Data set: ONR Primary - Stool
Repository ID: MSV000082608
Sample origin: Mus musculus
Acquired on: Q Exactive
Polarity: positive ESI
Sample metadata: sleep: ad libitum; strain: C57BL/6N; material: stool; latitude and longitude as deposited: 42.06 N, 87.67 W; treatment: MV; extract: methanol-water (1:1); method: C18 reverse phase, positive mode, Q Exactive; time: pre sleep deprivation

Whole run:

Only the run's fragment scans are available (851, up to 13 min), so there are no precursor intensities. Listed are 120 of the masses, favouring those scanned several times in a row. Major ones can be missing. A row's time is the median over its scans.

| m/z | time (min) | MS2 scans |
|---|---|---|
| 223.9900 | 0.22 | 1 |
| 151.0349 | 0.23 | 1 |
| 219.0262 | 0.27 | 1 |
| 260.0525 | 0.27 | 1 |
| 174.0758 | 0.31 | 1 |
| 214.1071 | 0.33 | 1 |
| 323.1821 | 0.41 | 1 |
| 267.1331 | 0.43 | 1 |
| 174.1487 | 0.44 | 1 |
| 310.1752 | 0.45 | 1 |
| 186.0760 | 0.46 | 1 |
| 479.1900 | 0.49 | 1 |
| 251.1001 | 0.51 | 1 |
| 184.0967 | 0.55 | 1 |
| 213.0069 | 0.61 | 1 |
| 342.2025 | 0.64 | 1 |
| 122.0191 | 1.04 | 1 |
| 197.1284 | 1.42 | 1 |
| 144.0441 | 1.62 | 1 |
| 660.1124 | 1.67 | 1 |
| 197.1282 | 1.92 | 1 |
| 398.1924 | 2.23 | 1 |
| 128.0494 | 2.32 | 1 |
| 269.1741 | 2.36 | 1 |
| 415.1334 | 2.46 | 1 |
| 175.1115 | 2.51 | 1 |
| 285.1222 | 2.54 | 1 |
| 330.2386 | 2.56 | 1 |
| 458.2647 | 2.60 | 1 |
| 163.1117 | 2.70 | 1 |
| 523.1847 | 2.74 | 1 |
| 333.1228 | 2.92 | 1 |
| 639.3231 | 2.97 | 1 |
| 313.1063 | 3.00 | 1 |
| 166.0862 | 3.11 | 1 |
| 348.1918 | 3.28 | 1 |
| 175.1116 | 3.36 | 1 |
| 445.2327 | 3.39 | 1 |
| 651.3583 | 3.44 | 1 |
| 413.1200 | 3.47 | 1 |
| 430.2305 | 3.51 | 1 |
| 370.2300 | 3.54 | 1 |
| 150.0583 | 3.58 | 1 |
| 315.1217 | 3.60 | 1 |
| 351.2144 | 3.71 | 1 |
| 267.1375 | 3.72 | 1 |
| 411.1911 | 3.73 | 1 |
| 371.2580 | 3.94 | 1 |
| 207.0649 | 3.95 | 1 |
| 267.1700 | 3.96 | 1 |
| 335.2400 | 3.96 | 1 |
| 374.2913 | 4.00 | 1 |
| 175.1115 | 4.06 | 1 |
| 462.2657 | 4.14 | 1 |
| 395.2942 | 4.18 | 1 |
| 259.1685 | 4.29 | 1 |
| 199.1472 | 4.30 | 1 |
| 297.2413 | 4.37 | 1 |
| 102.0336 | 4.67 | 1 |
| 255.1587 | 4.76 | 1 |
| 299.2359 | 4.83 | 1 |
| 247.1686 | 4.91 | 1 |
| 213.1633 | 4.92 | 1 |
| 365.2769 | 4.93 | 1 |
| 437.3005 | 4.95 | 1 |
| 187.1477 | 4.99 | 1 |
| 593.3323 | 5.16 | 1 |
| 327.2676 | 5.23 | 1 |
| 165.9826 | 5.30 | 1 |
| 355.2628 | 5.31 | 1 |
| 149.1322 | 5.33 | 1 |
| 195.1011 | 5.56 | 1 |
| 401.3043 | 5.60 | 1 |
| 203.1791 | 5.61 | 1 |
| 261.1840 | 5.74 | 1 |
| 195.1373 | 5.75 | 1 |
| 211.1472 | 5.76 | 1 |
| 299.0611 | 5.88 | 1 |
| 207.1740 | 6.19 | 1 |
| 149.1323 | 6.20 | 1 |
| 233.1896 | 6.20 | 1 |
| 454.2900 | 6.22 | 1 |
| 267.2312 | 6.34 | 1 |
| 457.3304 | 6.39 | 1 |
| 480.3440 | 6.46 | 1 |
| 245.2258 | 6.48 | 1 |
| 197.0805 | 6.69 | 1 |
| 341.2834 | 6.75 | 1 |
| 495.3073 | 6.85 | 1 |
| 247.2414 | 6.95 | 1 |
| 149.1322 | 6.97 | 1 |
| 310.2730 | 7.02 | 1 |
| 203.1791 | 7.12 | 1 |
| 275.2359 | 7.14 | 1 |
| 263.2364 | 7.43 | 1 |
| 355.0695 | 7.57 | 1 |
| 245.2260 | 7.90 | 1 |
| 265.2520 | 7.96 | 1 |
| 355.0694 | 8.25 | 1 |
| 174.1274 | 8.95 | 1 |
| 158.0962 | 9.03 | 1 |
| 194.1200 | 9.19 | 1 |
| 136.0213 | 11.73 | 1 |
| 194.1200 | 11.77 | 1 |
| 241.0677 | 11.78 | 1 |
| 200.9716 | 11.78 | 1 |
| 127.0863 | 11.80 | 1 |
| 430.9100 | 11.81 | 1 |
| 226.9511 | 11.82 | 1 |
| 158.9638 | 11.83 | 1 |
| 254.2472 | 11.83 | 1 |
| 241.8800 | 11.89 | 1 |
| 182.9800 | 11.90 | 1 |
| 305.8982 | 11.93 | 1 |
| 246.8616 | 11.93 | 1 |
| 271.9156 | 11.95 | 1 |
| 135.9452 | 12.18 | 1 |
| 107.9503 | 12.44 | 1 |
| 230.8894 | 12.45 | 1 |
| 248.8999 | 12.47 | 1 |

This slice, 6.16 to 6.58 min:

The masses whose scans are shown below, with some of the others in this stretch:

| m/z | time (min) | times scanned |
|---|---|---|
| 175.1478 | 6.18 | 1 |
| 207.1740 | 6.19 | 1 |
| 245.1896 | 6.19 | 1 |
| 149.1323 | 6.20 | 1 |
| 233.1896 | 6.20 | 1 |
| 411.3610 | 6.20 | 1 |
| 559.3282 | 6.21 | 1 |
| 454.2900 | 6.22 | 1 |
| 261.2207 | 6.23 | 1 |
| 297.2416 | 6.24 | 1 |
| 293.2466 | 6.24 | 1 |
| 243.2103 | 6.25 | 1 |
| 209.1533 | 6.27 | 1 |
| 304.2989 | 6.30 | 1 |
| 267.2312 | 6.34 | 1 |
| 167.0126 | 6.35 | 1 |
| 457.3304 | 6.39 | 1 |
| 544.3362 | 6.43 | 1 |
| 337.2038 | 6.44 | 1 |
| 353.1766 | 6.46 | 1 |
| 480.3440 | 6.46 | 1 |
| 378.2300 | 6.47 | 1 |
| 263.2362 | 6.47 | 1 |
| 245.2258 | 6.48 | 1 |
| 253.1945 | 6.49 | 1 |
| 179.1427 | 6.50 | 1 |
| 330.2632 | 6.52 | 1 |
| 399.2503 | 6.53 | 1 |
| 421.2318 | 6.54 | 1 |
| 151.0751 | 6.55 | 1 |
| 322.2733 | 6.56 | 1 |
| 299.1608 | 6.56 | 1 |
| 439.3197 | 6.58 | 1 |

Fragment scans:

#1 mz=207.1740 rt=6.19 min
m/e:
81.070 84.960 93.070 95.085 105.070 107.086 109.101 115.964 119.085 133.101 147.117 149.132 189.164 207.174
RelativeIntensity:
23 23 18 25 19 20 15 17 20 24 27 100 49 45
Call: Composition C14H23O+; not identified further.
Chance of each structure for C14H22O [M+H]+:
- alpha-Irone, CC(=O)C=CC1C(C)=CCC(C)C1(C)C: 10%
- none of these: 90%

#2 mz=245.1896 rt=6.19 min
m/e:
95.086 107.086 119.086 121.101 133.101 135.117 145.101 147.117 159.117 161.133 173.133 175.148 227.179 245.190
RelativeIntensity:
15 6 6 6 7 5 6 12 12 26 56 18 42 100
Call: Composition C17H25O+; not identified further.

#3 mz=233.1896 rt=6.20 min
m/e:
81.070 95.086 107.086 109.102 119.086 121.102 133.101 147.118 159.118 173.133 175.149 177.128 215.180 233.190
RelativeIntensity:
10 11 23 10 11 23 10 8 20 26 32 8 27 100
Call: Composition C16H25O+; not identified further.

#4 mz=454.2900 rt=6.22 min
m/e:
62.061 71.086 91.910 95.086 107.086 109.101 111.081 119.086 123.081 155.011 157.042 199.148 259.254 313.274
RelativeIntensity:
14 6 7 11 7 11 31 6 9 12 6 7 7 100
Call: Assigned ions: 313.274 C19H37O3+, 111.081 C7H11O+. [M+H]+ of LPE 16:0, C21H44NO7P (rule-based lipid annotation).

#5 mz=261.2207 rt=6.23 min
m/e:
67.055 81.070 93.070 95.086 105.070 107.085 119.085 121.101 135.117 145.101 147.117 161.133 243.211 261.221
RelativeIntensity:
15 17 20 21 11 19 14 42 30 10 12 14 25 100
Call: Composition C18H29O+; not identified further. Class: Fatty Acyls.

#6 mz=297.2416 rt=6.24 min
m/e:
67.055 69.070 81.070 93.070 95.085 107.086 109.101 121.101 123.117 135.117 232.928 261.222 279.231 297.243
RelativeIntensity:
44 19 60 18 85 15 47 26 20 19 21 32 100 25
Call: Composition C18H33O3+; not identified further.

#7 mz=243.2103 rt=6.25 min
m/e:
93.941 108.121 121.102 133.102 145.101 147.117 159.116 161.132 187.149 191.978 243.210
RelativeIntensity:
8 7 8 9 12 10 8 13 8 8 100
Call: Composition C18H27+; not identified further.

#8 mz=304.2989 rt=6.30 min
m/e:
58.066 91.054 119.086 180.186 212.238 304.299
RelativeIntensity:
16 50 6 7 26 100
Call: Fragments: 119.086 C9H11+, 91.054 C7H7+, 58.066 C3H8N+. [M]+ of C21H38N: Benzododecinium, CCCCCCCCCCCC[N+](C)(C)Cc1ccccc1, or an isomer much like it. Class: Benzene and substituted derivatives.

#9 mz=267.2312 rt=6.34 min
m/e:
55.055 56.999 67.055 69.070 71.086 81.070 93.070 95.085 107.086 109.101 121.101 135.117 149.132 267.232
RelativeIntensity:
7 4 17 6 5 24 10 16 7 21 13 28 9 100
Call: Assigned product ions: 135.117 C10H15+, 109.101 C8H13+, 81.070 C6H9+, 67.055 C5H7+. Composition C17H31O2+; not identified further.

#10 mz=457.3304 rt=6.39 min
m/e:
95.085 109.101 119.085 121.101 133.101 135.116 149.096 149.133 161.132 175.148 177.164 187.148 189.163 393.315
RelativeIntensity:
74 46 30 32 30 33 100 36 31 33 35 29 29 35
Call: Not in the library, but it fragments like Betulonic acid (C=C(C)C1CCC2(C(=O)O)CCC3(C)C(CCC4C5(C)CCC(=O)C(C)(C)C5CCC43C)C12) offset by +1.9793 = +O -CH2. That gives C29H44O4 ([M+H]+). The link is tentative.

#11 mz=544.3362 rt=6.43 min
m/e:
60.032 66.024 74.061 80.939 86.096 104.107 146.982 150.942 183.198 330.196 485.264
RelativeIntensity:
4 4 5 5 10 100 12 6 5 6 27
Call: Likely formula C26H52NO7P ([M+Na]+, ion C26H52NNaO7P+).

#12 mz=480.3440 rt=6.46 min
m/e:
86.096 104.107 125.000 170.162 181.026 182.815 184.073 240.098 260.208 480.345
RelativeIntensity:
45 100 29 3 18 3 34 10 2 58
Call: Assigned ions: 240.098 C8H19NO5P+, 184.073 C5H15NO4P+, 181.026 C5H10O5P+, 125.000 C2H6O4P+, 104.107 C5H14NO+, 86.096 C5H12N+. Composition C24H51NO6P+; not identified further. Class: Glycerophospholipids.

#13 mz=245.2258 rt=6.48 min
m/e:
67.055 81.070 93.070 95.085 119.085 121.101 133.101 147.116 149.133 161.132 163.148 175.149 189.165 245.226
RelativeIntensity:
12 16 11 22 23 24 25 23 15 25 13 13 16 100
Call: Peaks explained: 161.132 C12H17+, 133.101 C10H13+, 121.101 C9H13+. Composition C18H29+; not identified further.

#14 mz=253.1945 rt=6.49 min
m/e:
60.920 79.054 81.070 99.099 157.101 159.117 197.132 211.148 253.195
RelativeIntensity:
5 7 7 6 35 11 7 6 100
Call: Composition C19H25+; not identified further.

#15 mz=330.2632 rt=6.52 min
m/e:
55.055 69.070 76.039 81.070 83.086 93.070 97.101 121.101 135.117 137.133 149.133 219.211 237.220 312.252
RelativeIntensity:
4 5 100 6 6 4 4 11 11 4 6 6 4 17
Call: [M+H]+, C18H35NO4, CCCCCCCCCCCCCC(O)CC(=O)NCC(=O)O, 3-hydroxyhexadecanoyl glycine [level 2] Chain isomers are possible. (Organic acids and derivatives > Carboxylic acids and derivatives)

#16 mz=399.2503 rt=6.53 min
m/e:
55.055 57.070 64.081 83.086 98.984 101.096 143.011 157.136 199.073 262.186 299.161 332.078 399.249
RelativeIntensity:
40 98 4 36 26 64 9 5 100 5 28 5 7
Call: C18H39O7P, seen as [M+H]+; assigned to Tri(butoxyethyl)phosphate, CCCCOCCOP(=O)(OCCOCCCC)OCCOCCCC. Class: Organic phosphoric acids and derivatives.
Chance of each structure for C18H39O7P [M+H]+:
- Tri(butoxyethyl)phosphate, CCCCOCCOP(=O)(OCCOCCCC)OCCOCCCC: 97%
- none of these: 3%

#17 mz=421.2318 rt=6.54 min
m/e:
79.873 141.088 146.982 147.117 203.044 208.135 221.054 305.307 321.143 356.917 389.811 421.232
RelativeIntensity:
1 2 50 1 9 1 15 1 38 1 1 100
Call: Elutes with scan 16, and the two masses fit one molecule, C18H39O7P, as [M+H]+ there and [M+Na]+ here. So this ion is probably C18H39NaO7P+.
Chance of each structure for C18H39O7P [M+Na]+:
- Tri(butoxyethyl)phosphate, CCCCOCCOP(=O)(OCCOCCCC)OCCOCCCC: 17%
- none of these: 83%

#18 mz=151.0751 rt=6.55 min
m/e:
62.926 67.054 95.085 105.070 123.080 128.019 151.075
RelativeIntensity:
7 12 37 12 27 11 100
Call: Composition C9H11O2+; not identified further.

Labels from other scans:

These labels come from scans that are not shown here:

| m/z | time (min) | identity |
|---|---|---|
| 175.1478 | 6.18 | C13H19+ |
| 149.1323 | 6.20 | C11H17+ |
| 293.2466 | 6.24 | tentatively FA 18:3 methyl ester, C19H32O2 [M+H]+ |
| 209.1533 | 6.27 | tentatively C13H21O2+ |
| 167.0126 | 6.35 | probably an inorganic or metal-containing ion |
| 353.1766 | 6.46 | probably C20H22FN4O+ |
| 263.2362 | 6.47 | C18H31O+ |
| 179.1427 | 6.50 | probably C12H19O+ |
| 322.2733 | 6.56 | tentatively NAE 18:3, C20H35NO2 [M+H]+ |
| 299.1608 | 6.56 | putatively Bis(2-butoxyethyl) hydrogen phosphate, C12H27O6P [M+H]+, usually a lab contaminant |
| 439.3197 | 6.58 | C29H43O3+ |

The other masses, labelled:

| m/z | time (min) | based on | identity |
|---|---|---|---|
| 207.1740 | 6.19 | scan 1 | C14H23O+ |
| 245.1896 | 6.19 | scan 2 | C17H25O+ |
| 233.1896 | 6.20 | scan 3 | C16H25O+ |
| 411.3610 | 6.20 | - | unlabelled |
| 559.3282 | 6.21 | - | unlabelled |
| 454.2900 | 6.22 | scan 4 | LPE 16:0, C21H44NO7P [M+H]+ |
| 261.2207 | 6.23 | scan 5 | C18H29O+ |
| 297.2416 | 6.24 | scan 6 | C18H33O3+ |
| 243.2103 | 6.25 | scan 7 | C18H27+ |
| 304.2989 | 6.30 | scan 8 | Benzododecinium or an isomer, C21H38N [M]+, usually a lab contaminant |
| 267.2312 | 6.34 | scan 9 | C17H31O2+ |
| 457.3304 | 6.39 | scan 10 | probably C29H44O4 [M+H]+ |
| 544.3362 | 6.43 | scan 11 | probably C26H52NO7P [M+Na]+ |
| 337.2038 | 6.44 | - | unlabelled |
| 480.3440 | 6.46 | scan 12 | C24H51NO6P+ |
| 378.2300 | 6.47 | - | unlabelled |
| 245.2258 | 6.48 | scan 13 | C18H29+ |
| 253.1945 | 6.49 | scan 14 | C19H25+ |
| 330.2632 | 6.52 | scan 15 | putatively 3-hydroxyhexadecanoyl glycine or an isomer, C18H35NO4 [M+H]+ |
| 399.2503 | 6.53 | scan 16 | Tri(butoxyethyl)phosphate, C18H39O7P [M+H]+, usually a lab contaminant |
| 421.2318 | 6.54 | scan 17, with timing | probably [M+Na]+ of the molecule that gives 399.2503 (Tri(butoxyethyl)phosphate), usually a lab contaminant |
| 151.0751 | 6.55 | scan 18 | C9H11O2+ |

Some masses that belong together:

- At 6.53 min, 2 masses probably come from one molecule, Tri(butoxyethyl)phosphate (C18H39O7P), usually a lab contaminant: 399.2503 [M+H]+ and 421.2318 [M+Na]+.